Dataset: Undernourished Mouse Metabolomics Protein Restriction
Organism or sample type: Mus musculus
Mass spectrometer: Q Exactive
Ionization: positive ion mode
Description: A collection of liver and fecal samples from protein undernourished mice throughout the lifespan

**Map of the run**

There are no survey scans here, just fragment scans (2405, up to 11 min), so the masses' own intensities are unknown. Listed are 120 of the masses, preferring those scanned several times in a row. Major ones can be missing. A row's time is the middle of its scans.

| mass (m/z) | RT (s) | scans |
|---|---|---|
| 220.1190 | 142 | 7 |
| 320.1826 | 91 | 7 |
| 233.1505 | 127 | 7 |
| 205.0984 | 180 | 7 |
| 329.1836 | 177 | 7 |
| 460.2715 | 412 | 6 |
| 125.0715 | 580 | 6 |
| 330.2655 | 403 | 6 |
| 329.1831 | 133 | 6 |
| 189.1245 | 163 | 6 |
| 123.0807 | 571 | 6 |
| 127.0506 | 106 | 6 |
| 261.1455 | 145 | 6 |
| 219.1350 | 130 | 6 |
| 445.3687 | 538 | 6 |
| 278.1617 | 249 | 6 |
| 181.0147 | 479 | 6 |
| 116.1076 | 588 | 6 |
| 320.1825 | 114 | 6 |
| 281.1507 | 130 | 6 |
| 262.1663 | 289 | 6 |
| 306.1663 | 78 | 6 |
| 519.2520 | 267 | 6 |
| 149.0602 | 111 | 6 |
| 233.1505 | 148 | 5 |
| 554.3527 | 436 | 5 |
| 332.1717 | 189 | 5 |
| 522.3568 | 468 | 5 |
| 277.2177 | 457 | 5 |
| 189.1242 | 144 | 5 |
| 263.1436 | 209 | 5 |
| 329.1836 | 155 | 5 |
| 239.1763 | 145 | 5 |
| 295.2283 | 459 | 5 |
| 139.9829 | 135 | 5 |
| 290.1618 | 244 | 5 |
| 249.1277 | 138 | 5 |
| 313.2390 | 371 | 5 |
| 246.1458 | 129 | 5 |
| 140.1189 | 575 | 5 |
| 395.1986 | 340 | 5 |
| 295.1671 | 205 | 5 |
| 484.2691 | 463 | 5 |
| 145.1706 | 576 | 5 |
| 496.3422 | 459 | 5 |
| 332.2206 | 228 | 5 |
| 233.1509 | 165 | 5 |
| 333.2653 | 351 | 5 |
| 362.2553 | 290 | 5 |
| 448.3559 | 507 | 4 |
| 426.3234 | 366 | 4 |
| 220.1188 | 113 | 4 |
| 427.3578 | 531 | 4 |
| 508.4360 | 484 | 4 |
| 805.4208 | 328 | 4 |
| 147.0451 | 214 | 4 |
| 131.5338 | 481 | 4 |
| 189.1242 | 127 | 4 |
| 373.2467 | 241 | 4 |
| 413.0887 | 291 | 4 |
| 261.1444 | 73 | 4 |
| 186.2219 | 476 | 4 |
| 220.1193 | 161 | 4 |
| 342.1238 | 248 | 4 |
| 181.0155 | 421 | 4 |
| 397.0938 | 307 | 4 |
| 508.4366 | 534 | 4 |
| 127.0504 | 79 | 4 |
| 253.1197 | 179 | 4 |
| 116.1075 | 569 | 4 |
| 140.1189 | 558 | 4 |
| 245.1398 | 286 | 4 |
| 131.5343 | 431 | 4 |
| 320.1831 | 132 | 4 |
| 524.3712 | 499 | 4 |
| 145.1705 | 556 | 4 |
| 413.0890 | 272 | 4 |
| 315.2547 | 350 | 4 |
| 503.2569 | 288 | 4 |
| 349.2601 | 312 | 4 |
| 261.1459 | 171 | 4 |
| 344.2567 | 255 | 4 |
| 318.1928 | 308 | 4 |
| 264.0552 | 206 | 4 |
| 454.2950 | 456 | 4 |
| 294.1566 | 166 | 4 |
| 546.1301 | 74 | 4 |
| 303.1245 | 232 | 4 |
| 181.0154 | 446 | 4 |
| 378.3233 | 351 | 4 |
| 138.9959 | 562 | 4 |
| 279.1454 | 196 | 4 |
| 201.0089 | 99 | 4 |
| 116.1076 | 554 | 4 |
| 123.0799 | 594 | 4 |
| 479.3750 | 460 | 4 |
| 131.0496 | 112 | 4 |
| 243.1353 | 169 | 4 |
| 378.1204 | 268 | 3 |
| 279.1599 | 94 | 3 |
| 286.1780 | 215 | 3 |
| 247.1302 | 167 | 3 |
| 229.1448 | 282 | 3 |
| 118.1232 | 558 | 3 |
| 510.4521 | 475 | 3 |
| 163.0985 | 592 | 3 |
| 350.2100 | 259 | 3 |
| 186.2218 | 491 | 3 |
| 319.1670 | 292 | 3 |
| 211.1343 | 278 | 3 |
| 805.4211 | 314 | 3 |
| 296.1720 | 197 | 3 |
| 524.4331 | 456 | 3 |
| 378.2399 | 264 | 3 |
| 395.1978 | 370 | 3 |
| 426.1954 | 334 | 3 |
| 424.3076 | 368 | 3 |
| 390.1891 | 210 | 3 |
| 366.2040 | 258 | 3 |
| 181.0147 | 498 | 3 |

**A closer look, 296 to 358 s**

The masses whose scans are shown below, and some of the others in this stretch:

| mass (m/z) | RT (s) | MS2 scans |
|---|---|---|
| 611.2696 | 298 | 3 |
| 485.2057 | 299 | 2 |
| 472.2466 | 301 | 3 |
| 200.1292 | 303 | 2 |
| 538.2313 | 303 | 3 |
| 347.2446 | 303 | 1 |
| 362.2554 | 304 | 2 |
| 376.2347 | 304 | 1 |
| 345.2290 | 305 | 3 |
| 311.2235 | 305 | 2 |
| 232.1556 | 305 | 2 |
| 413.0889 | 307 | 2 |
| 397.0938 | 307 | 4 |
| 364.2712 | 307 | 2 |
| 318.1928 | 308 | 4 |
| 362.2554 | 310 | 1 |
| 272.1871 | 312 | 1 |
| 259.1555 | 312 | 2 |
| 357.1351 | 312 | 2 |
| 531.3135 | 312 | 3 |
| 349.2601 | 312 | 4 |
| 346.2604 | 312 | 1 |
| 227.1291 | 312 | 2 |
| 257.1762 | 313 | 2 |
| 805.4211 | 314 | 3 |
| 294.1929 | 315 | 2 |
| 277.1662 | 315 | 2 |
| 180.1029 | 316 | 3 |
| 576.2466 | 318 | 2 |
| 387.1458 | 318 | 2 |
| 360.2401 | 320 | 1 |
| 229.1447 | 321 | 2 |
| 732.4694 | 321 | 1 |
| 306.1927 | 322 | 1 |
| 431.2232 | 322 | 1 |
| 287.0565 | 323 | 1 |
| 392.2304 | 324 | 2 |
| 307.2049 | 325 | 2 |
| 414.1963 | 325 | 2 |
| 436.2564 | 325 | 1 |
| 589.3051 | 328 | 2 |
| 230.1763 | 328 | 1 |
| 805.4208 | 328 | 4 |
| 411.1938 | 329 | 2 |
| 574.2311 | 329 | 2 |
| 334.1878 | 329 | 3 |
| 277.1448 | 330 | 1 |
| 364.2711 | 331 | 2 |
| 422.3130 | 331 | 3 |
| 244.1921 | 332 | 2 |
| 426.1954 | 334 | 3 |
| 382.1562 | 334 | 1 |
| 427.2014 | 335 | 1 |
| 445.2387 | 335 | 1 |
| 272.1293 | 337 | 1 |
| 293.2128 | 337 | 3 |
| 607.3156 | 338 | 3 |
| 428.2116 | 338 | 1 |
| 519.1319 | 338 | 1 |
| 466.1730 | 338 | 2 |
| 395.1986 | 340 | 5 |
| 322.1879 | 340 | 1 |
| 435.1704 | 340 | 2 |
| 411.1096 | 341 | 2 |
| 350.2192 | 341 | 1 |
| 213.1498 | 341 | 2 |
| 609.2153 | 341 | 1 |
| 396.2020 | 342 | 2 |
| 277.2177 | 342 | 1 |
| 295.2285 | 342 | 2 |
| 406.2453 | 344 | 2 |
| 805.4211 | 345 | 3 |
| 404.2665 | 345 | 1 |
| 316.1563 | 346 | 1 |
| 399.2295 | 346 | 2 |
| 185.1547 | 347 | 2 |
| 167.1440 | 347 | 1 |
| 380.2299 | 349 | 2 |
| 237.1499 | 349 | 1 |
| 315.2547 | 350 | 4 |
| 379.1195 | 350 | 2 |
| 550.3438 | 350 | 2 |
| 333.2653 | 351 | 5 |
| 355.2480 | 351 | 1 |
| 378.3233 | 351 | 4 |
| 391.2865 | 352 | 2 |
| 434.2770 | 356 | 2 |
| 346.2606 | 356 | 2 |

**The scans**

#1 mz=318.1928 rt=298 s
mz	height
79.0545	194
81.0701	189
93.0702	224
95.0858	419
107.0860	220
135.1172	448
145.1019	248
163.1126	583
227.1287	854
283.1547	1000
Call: Ion C15H28NO6+, likely [M+NH4]+ of C15H24O6; structure open. Estimated probability 0.95.
Fragment ions:
  283.1547 C15H23O5+ (loss of H2O + NH3)
  227.1287 C12H19O4+ (loss of C3H9NO2)
  163.1126 C11H15O+
  145.1019 C11H13+
  135.1172 C10H15+
  107.0860 C8H11+
  95.0858 C7H11+
  93.0702 C7H9+
  81.0701 C6H9+
  79.0545 C6H7+

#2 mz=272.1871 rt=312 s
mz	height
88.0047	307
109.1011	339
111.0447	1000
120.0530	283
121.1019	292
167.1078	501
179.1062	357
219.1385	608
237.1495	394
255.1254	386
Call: Ion formula probably C14H26NO4+. Estimated probability 0.71.
Fragment ions:
  237.1495 C14H21O3+ (loss of H2O + NH3)
  219.1385 C14H19O2+ (loss of 2 H2O + NH3)
  167.1078 C10H15O2+
  121.1019 C9H13+
  111.0447 C6H7O2+
  109.1011 C8H13+

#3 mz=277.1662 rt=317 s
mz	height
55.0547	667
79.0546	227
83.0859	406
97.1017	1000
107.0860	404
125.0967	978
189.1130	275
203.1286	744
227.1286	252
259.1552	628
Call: Ion C13H25O6+, likely [M+H]+ of C13H24O6; structure open. Estimated probability 1.00.
Fragment ions:
  259.1552 C13H23O5+ (loss of H2O)
  227.1286 C12H19O4+
  203.1286 C10H19O4+ (loss of C3H6O2)
  189.1130 C9H17O4+ (loss of C4H8O2)
  125.0967 C8H13O+
  107.0860 C8H11+
  97.1017 C7H13+
  83.0859 C6H11+
  79.0546 C6H7+
  55.0547 C4H7+
Possible structures for C13H24O6 [M+H]+ (probability):
  9-O-(2,3-dihydroxypropyl) 1-O-methyl nonanedioate, COC(=O)CCCCCCCC(=O)OCC(O)CO (in silico) (0.14)
  something else (0.86)

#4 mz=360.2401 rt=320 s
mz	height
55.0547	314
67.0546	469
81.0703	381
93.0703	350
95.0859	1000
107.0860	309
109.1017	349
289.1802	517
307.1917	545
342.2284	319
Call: Composition C18H34NO6+; not identified further. Estimated probability 1.00.
Fragment ions:
  342.2284 C18H32NO5+ (loss of H2O)
  307.1917 C18H27O4+ (loss of 2 H2O + NH3)
  289.1802 C18H25O3+
  109.1017 C8H13+
  107.0860 C8H11+
  95.0859 C7H11+
  93.0703 C7H9+
  81.0703 C6H9+
  67.0546 C5H7+
  55.0547 C4H7+

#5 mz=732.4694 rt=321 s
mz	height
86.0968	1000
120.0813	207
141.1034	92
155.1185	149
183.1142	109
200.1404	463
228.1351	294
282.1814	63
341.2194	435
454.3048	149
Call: Ion C37H62N7O8+, likely [M+H]+ of C37H61N7O8; structure open. Estimated probability 0.99.
Fragment ions:
  454.3048 C22H40N5O5+
  282.1814 C14H24N3O3+
  228.1351 C10H18N3O3+
  200.1404 C9H18N3O2+
  183.1142 C9H15N2O2+
  155.1185 C8H15N2O+
  141.1034 C7H13N2O+
  120.0813 C8H10N+
  86.0968 C5H12N+

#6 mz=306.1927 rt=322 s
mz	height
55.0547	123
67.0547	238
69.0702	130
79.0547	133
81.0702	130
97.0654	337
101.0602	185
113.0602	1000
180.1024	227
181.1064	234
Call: Ion C14H28NO6+, likely [M+NH4]+ of C14H24O6; structure open. Estimated probability 0.94.
Fragment ions:
  113.0602 C6H9O2+
  101.0602 C5H9O2+
  97.0654 C6H9O+
  81.0702 C6H9+
  79.0547 C6H7+
  69.0702 C5H9+
  67.0547 C5H7+
  55.0547 C4H7+

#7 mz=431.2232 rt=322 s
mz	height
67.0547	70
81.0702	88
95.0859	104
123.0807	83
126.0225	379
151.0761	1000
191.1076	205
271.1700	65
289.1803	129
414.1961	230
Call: Ion C20H35N2O6S+, likely [M+NH4]+ of C20H31NO6S; structure open. Estimated probability 0.97.
Fragment ions:
  414.1961 C20H32NO6S+ (loss of NH3)
  289.1803 C18H25O3+
  271.1700 C18H23O2+
  191.1076 C12H15O2+
  151.0761 C9H11O2+
  126.0225 C2H8NO3S+
  123.0807 C8H11O+
  95.0859 C7H11+
  81.0702 C6H9+
  67.0547 C5H7+
Possible structures for C20H31NO6S [M+NH4]+ (probability):
  Cc1c(O)cc2c(c1C)OC(C)(CCCC(C)C(=O)NCCS(=O)(=O)O)CC2 (in silico) (0.13)
  something else (0.87)

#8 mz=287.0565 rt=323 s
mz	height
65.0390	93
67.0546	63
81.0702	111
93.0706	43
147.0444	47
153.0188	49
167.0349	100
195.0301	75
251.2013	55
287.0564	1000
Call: Ion formula probably C15H11O6+.

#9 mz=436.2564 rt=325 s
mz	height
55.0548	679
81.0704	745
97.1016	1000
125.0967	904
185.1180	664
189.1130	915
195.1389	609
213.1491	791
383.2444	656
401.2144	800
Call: Ion C20H38NO9+, likely [M+NH4]+ of C20H34O9; structure open. Estimated probability 0.95.
Fragment ions:
  213.1491 C12H21O3+
  195.1389 C12H19O2+
  189.1130 C9H17O4+
  185.1180 C10H17O3+
  125.0967 C8H13O+
  97.1016 C7H13+
  81.0704 C6H9+
  55.0548 C4H7+

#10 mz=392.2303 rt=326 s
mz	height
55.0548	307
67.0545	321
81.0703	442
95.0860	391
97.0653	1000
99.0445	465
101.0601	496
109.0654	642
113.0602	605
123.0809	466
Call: Ion C18H34NO8+, likely [M+NH4]+ of C18H30O8; structure open. Estimated probability 0.95.
Fragment ions:
  123.0809 C8H11O+
  113.0602 C6H9O2+
  109.0654 C7H9O+
  101.0601 C5H9O2+
  99.0445 C5H7O2+
  97.0653 C6H9O+
  95.0860 C7H11+
  81.0703 C6H9+
  67.0545 C5H7+
  55.0548 C4H7+
Possible structures for C18H30O8 [M+NH4]+ (probability):
  CC(OCC1CO1)C(OCC1CO1)C(OCC1CO1)C(C)OCC1CO1 (0.07)
  C(OCC(COCC1CO1)C(COCC1CO1)COCC1CO1)C1CO1 (0.04)
  something else (0.89)

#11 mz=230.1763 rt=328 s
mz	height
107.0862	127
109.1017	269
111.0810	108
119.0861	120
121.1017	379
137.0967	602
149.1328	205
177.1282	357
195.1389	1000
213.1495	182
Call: Ion C12H24NO3+, likely [M+NH4]+ of C12H20O3; structure open. Estimated probability 0.96.
Fragment ions:
  213.1495 C12H21O3+ (loss of NH3)
  195.1389 C12H19O2+ (loss of H2O + NH3)
  177.1282 C12H17O+ (loss of 2 H2O + NH3)
  149.1328 C11H17+
  137.0967 C9H13O+
  121.1017 C9H13+
  119.0861 C9H11+
  111.0810 C7H11O+
  109.1017 C8H13+
  107.0862 C8H11+

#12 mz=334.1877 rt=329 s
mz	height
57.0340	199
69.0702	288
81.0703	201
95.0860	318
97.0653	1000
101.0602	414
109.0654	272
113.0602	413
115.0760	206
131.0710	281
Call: Ion C15H28NO7+, likely [M+NH4]+ of C15H24O7; structure open. Estimated probability 0.91.
Fragment ions:
  131.0710 C6H11O3+
  115.0760 C6H11O2+
  113.0602 C6H9O2+
  109.0654 C7H9O+
  101.0602 C5H9O2+
  97.0653 C6H9O+
  95.0860 C7H11+
  81.0703 C6H9+
  69.0702 C5H9+
  57.0340 C3H5O+
Possible structures for C15H24O7 [M+NH4]+ (probability):
  CC1(C)OCC(C2OC(C)(C)OC2C2OC(C)(C)OC2=O)O1 (0.11)
  something else (0.89)

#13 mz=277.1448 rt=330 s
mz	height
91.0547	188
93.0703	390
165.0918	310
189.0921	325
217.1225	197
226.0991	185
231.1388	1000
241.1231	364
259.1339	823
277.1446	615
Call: Composition C16H21O4+; not identified further. Estimated probability 0.99.
Fragment ions:
  277.1446 C16H21O4+ precursor
  259.1339 C16H19O3+ (loss of H2O)
  241.1231 C16H17O2+ (loss of 2 H2O)
  231.1388 C15H19O2+ (loss of CH2O2)
  226.0991 C15H14O2+•
  217.1225 C14H17O2+ (loss of C2H4O2)
  189.0921 C12H13O2+ (loss of C4H8O2)
  165.0918 C10H13O2+
  93.0703 C7H9+
  91.0547 C7H7+
Possible structures (probability):
  CC1=C(C)C(=O)C(CCC2(C)CCC(=O)O2)=C(C)C1=O as [M+H]+ (0.11)
  CC(=CCC1=C(C)C(=O)C(C)=C(C)C1=O)CCC(=O)O as [M+H]+ (0.07)
  Tocopheronic acid, CC1=C(C)C(=O)C(CCC(C)(O)CCC(=O)O)=C(C)C1=O as [M+H-H2O]+ (0.06)
  something else (0.76)

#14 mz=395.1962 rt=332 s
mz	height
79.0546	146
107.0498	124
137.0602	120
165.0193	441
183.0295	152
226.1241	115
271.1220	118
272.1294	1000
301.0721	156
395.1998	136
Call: Ion formula probably C23H27N2O4+. A better scan would help confirm this. Estimated probability 0.74.
Fragment ions:
  395.1998 C23H27N2O4+ precursor
  272.1294 C16H18NO3+
  271.1220 C16H17NO3+•
  226.1241 C15H16NO+
  165.0193 C8H5O4+
  137.0602 C8H9O2+
  107.0498 C7H7O+
  79.0546 C6H7+

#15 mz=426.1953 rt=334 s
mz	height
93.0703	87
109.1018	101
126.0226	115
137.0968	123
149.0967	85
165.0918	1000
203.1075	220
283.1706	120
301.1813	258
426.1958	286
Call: Ion C21H32NO6S+, likely [M+H]+ of C21H31NO6S; structure open. Estimated probability 0.80.
Fragment ions:
  426.1958 C21H32NO6S+ precursor
  301.1813 C19H25O3+
  283.1706 C19H23O2+
  203.1075 C13H15O2+
  165.0918 C10H13O2+
  149.0967 C10H13O+
  137.0968 C9H13O+
  126.0226 C2H8NO3S+
  109.1018 C8H13+
  93.0703 C7H9+

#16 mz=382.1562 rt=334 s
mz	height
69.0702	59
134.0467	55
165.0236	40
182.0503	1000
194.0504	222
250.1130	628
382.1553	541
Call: [M+H]+ of C16H23N5O4S, probably CSc1nc(NCC=C(C)C)c2ncn(C3OC(CO)C(O)C3O)c2n1. Estimated probability 0.78.
Fragment ions:
  382.1553 C16H24N5O4S+ precursor
  250.1130 C11H16N5S+ from *n1cnc2c(NCC=C(C)C)nc(SC)nc21
  194.0504 C7H8N5S+
  182.0503 C6H8N5S+
  134.0467 C5H4N5+
  69.0702 C5H9+ from *CC=C(C)C
Possible structures for C16H23N5O4S [M+H]+ (probability):
  CSc1nc(NCC=C(C)C)c2ncn(C3OC(CO)C(O)C3O)c2n1 (0.78)
  something else (0.22)

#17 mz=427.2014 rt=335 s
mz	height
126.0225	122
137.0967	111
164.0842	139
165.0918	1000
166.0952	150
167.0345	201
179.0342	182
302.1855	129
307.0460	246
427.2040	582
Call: Ion formula probably C21H32NO6S+. The selected precursor is its M+1 isotope peak. Estimated probability 0.66.

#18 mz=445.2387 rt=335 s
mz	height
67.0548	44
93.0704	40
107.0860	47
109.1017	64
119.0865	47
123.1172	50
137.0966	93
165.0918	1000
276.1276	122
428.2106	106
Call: Composition C21H37N2O6S+; not identified further. This ion alone may not settle the call. Estimated probability 0.92.
Fragment ions:
  428.2106 C21H34NO6S+ (loss of NH3)
  276.1276 C12H22NO4S+
  165.0918 C10H13O2+
  137.0966 C9H13O+
  123.1172 C9H15+
  119.0865 C9H11+
  109.1017 C8H13+
  107.0860 C8H11+
  93.0704 C7H9+
  67.0548 C5H7+

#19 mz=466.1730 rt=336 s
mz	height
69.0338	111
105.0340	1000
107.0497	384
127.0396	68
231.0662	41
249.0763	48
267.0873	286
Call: Ion C22H28NO10+, likely [M+NH4]+ of C22H24O10; structure open. Estimated probability 0.93.
Fragment ions:
  267.0873 C13H15O6+
  249.0763 C13H13O5+
  231.0662 C13H11O4+
  127.0396 C6H7O3+
  107.0497 C7H7O+
  105.0340 C7H5O+
  69.0338 C4H5O+

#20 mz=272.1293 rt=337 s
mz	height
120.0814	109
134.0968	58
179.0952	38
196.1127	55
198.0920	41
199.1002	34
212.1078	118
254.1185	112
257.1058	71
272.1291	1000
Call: Composition C16H18NO3+; not identified further. Estimated probability 0.99.
Fragment ions:
  272.1291 C16H18NO3+ precursor
  257.1058 C15H15NO3+•
  254.1185 C16H16NO2+ (loss of H2O)
  212.1078 C14H14NO+ (loss of C2H4O2)
  199.1002 C13H13NO+•
  198.0920 C13H12NO+ (loss of C3H6O2)
  196.1127 C14H14N+ (loss of C2H4O3)
  179.0952 C10H13NO2+•
  134.0968 C9H12N+
  120.0814 C8H10N+

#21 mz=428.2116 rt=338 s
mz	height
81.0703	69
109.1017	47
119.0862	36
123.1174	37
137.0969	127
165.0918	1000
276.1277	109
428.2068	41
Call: Ion C21H34NO6S+, likely [M+H]+ of C21H33NO6S; structure open. Estimated probability 0.81. Likely class: Benzopyrans.
Fragment ions:
  428.2068 C21H34NO6S+ precursor
  276.1277 C12H22NO4S+
  165.0918 C10H13O2+
  137.0969 C9H13O+
  109.1017 C8H13+
  81.0703 C6H9+
Possible structures for C21H33NO6S [M+H]+ (probability):
  Cc1c(C)c2c(c(C)c1O)CCC(C)(CCCC(C)C(=O)NCCS(=O)(=O)O)O2 (in silico) (0.18)
  something else (0.82)

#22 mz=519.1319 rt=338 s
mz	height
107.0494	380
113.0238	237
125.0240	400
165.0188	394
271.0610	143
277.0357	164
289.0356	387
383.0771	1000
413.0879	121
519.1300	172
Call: Ion C28H23O10+, likely [M+H]+ of C28H22O10; structure open. Estimated probability 0.88.
Fragment ions:
  519.1300 C28H23O10+ precursor
  413.0879 C21H17O9+
  383.0771 C20H15O8+
  289.0356 C14H9O7+
  277.0357 C13H9O7+
  271.0610 C15H11O5+
  165.0188 C8H5O4+
  125.0240 C6H5O3+
  113.0238 C5H5O3+
  107.0494 C7H7O+

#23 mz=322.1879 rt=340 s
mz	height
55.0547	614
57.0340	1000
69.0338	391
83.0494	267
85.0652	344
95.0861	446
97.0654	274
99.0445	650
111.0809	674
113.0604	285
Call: Ion C14H28NO7+, likely [M+NH4]+ of C14H24O7; structure open. Estimated probability 0.97.
Fragment ions:
  113.0604 C6H9O2+
  111.0809 C7H11O+
  99.0445 C5H7O2+
  97.0654 C6H9O+
  95.0861 C7H11+
  85.0652 C5H9O+
  83.0494 C5H7O+
  69.0338 C4H5O+
  57.0340 C3H5O+
  55.0547 C4H7+
Possible structures for C14H24O7 [M+NH4]+ (probability):
  OCC(COCC1CO1)(COCC1CO1)COCC1CO1 (0.07)
  1,2,4-tris(oxiran-2-ylmethoxy)pentan-3-ol, CC(OCC1CO1)C(O)C(COCC1CO1)OCC1CO1 (0.03)
  something else (0.90)

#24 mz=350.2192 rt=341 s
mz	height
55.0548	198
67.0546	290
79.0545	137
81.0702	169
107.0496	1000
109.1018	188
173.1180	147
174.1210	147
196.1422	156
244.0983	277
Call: Ion formula probably C16H32NO7+. The call may need more than this one scan. Estimated probability 0.67.
Fragment ions:
  173.1180 C9H17O3+
  109.1018 C8H13+
  107.0496 C7H7O+
  81.0702 C6H9+
  79.0545 C6H7+
  67.0546 C5H7+
  55.0548 C4H7+

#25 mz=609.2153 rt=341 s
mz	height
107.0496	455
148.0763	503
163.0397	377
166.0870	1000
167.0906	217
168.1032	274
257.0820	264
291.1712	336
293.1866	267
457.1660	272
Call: Composition C36H33O9+; not identified further. A better scan would help confirm this. Much of the strong signal is not assigned to this ion.

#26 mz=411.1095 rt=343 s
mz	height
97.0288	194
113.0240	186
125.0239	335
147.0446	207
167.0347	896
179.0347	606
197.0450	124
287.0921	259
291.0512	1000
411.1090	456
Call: Ion C22H19O8+, likely [M+H]+ of C22H18O8; structure open. Estimated probability 0.96.
Fragment ions:
  411.1090 C22H19O8+ precursor
  291.0512 C14H11O7+
  287.0921 C16H15O5+
  197.0450 C9H9O5+
  179.0347 C9H7O4+
  167.0347 C8H7O4+
  147.0446 C9H7O2+
  125.0239 C6H5O3+
  113.0240 C5H5O3+
  97.0288 C5H5O2+

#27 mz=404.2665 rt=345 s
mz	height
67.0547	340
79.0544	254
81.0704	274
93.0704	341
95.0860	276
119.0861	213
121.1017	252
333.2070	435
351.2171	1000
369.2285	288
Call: Ion C20H38NO7+, likely [M+NH4]+ of C20H34O7; structure open. Estimated probability 0.98.
Fragment ions:
  369.2285 C20H33O6+ (loss of H2O + NH3)
  351.2171 C20H31O5+ (loss of 2 H2O + NH3)
  333.2070 C20H29O4+
  121.1017 C9H13+
  119.0861 C9H11+
  95.0860 C7H11+
  93.0704 C7H9+
  81.0704 C6H9+
  79.0544 C6H7+
  67.0547 C5H7+

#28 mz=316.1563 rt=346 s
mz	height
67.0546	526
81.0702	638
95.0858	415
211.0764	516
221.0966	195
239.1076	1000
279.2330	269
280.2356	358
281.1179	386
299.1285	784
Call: Ion C18H22NO4+, likely [M+NH4]+ of C18H18O4; structure open. Estimated probability 0.95.
Fragment ions:
  299.1285 C18H19O4+ (loss of NH3)
  281.1179 C18H17O3+ (loss of H2O + NH3)
  239.1076 C16H15O2+ (loss of C2H7NO2)
  221.0966 C16H13O+
  211.0764 C14H11O2+
  95.0858 C7H11+
  81.0702 C6H9+
  67.0546 C5H7+
Possible structures for C18H18O4 [M+NH4]+ (probability):
  O=C1CCc2ccc(O)c(c2)-c2cc(ccc2O)CCCO1 (0.35)
  something else (0.65)

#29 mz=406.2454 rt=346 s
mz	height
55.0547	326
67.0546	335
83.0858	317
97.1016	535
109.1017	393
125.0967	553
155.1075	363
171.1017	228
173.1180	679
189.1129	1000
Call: Ion C19H36NO8+, likely [M+NH4]+ of C19H32O8; structure open. Estimated probability 0.99. Likely class: Fatty Acyls.
Fragment ions:
  189.1129 C9H17O4+
  173.1180 C9H17O3+
  171.1017 C9H15O3+
  155.1075 C9H15O2+
  125.0967 C8H13O+
  109.1017 C8H13+
  97.1016 C7H13+
  83.0858 C6H11+
  67.0546 C5H7+
  55.0547 C4H7+
Possible structures for C19H32O8 [M+NH4]+ (probability):
  9-(8-carboxyoctanoyloxymethoxy)-9-oxononanoic acid, O=C(O)CCCCCCCC(=O)OCOC(=O)CCCCCCCC(=O)O (0.20)
  O=C(O)CCCCCCCC(=O)OC(CCCCCCCC(=O)O)C(=O)O (in silico) (0.03)
  something else (0.77)

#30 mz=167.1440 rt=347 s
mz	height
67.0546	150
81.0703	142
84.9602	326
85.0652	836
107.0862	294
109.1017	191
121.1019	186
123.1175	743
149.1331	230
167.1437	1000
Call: Composition C11H19O+; not identified further. Estimated probability 1.00.
Fragment ions:
  167.1437 C11H19O+ precursor
  149.1331 C11H17+ (loss of H2O)
  123.1175 C9H15+ (loss of C2H4O)
  121.1019 C9H13+ (loss of C2H6O)
  109.1017 C8H13+ (loss of C3H6O)
  107.0862 C8H11+ (loss of C3H8O)
  85.0652 C5H9O+ (loss of C6H10)
  81.0703 C6H9+ (loss of C5H10O)
  67.0546 C5H7+

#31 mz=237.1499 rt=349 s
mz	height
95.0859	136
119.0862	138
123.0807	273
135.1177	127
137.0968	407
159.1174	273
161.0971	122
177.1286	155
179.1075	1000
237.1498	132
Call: Composition C14H21O3+; not identified further. Estimated probability 1.00.
Fragment ions:
  237.1498 C14H21O3+ precursor
  179.1075 C11H15O2+ (loss of C3H6O)
  177.1286 C12H17O+ (loss of C2H4O2)
  161.0971 C11H13O+ (loss of C3H8O2)
  159.1174 C12H15+ (loss of C2H6O3)
  137.0968 C9H13O+
  135.1177 C10H15+
  123.0807 C8H11O+
  119.0862 C9H11+
  95.0859 C7H11+

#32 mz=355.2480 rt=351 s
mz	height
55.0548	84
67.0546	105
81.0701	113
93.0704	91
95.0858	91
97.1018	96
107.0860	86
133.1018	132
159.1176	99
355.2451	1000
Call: Ion C18H36NaO5+, likely [M+Na]+ of C18H36O5; structure open. This ion alone may not settle the call. Estimated probability 0.92.
Fragment ions:
  355.2451 C18H36NaO5+ precursor
  159.1176 C12H15+
  133.1018 C10H13+
  107.0860 C8H11+
  97.1018 C7H13+
  95.0858 C7H11+
  93.0704 C7H9+
  81.0701 C6H9+
  67.0546 C5H7+
  55.0548 C4H7+

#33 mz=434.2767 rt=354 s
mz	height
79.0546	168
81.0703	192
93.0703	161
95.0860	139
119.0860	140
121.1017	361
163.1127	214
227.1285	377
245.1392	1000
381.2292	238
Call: Ion C21H40NO8+, likely [M+NH4]+ of C21H36O8; structure open. Estimated probability 0.95.
Fragment ions:
  381.2292 C21H33O6+ (loss of 2 H2O + NH3)
  245.1392 C12H21O5+
  227.1285 C12H19O4+
  163.1127 C11H15O+
  121.1017 C9H13+
  119.0860 C9H11+
  95.0860 C7H11+
  93.0703 C7H9+
  81.0703 C6H9+
  79.0546 C6H7+

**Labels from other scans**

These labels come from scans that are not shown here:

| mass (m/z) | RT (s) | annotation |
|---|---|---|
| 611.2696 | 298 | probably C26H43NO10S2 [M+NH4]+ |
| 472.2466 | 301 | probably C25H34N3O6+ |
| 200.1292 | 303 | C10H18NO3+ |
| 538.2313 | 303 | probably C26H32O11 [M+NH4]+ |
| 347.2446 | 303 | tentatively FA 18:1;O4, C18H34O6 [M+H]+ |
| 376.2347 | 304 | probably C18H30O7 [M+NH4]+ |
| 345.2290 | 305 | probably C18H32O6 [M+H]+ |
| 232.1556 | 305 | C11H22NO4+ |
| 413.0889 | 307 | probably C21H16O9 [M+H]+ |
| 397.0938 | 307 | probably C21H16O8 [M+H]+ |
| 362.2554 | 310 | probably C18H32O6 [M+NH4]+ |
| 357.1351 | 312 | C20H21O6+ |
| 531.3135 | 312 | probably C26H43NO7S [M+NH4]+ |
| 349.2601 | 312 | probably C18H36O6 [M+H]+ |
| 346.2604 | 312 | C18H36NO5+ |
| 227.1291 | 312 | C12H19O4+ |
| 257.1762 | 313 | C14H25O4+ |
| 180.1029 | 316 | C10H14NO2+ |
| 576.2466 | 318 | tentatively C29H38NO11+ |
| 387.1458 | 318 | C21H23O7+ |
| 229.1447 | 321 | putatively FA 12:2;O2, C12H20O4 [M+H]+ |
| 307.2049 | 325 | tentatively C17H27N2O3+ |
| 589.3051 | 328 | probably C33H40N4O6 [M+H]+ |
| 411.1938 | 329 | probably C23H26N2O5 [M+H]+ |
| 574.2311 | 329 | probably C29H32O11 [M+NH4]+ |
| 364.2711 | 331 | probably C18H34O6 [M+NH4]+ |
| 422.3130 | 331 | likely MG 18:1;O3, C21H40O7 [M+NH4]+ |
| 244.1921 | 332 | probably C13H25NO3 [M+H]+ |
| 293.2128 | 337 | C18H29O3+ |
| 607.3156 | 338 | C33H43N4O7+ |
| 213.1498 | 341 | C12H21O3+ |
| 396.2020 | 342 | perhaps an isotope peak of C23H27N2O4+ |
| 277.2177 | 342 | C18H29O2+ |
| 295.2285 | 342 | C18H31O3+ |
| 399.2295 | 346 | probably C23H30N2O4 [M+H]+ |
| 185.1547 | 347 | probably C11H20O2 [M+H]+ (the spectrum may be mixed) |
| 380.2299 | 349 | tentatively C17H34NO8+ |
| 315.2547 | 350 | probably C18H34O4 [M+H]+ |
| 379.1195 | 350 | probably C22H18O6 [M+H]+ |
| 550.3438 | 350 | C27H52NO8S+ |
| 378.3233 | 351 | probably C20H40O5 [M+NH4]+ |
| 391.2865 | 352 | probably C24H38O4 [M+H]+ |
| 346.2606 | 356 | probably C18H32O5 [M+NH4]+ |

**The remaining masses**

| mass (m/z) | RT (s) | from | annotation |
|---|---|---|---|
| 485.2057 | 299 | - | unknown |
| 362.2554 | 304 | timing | probably [M+NH4]+ of the molecule that gives 345.2290 (C18H32O6) |
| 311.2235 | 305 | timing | probably [M+H-2H2O]+ of the molecule that gives 347.2446 (tentatively FA 18:1;O4) |
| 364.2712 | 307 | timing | probably [M+NH4]+ of the molecule that gives 347.2446 (tentatively FA 18:1;O4) |
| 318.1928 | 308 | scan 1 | probably C15H24O6 [M+NH4]+ |
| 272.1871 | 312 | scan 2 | tentatively C14H26NO4+ |
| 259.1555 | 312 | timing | probably [M+H-H2O]+ of the molecule that gives 277.1662 (C13H24O6) |
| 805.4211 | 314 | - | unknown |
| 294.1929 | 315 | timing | probably [M+NH4]+ of the molecule that gives 277.1662 (C13H24O6) |
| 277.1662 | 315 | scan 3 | probably C13H24O6 [M+H]+ |
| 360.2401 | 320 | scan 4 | C18H34NO6+ |
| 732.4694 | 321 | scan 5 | probably C37H61N7O8 [M+H]+ |
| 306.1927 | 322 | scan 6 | probably C14H24O6 [M+NH4]+ |
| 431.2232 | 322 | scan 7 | probably C20H31NO6S [M+NH4]+ |
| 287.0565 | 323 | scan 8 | tentatively C15H11O6+ |
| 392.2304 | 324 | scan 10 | probably C18H30O8 [M+NH4]+ |
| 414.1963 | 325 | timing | probably [M+H]+ of the molecule that gives 431.2232 (C20H31NO6S) |
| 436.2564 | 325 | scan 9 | probably C20H34O9 [M+NH4]+ |
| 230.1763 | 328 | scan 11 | probably C12H20O3 [M+NH4]+ |
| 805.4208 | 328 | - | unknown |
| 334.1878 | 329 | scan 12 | probably C15H24O7 [M+NH4]+ |
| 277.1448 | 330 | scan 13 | C16H21O4+ |
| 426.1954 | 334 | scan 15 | probably C21H31NO6S [M+H]+ |
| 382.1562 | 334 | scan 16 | likely CSc1nc(NCC=C(C)C)c2ncn(C3OC(CO)C(O)C3O)c2n1, C16H23N5O4S [M+H]+ |
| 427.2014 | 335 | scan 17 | perhaps an isotope peak of C21H32NO6S+ |
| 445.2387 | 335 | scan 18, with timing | probably [M+NH4]+ of the molecule that gives 428.2116 (C21H33NO6S) |
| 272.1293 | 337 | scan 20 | C16H18NO3+ |
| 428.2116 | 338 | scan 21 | probably C21H33NO6S [M+H]+ |
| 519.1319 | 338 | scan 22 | probably C28H22O10 [M+H]+ |
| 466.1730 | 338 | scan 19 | probably C22H24O10 [M+NH4]+ |
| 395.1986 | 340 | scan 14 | tentatively C23H27N2O4+ |
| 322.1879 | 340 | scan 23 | probably C14H24O7 [M+NH4]+ |
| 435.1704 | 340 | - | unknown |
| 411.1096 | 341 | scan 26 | probably C22H18O8 [M+H]+ |
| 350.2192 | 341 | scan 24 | tentatively C16H32NO7+ |
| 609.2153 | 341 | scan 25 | probably C36H33O9+ (the spectrum may be mixed) |
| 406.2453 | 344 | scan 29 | probably C19H32O8 [M+NH4]+ |
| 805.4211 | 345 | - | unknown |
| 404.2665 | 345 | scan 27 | probably C20H34O7 [M+NH4]+ |
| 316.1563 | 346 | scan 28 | probably C18H18O4 [M+NH4]+ |
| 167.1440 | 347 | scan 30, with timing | probably [M+H-H2O]+ of the molecule that gives 185.1547 (C11H20O2) |
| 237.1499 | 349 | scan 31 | C14H21O3+ |
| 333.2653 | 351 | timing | probably [M+H]+ of the molecule that gives 355.2480 (C18H36O5) |
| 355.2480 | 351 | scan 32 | probably C18H36O5 [M+Na]+ |
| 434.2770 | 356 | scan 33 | probably C21H36O8 [M+NH4]+ |

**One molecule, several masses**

- At 303 s, 3 masses probably come from one molecule, tentatively FA 18:1;O4 (C18H34O6): 347.2446 [M+H]+, 364.2712 [M+NH4]+ and 311.2235 [M+H-2H2O]+.
- At 305 s, 2 masses probably come from one molecule, C18H32O6: 345.2290 [M+H]+ and 362.2554 [M+NH4]+.
- At 315 s, 3 masses probably come from one molecule, C13H24O6: 277.1662 [M+H]+, 294.1929 [M+NH4]+ and 259.1555 [M+H-H2O]+.
- At 322 s, 2 masses probably come from one molecule, C20H31NO6S: 431.2232 [M+NH4]+ and 414.1963 [M+H]+.
- At 338 s, 2 masses probably come from one molecule, C21H33NO6S: 428.2116 [M+H]+ and 445.2387 [M+NH4]+.
- At 347 s, 2 masses probably come from one molecule, C11H20O2: 185.1547 [M+H]+ and 167.1440 [M+H-H2O]+.
- At 351 s, 2 masses probably come from one molecule, C18H36O5: 355.2480 [M+Na]+ and 333.2653 [M+H]+.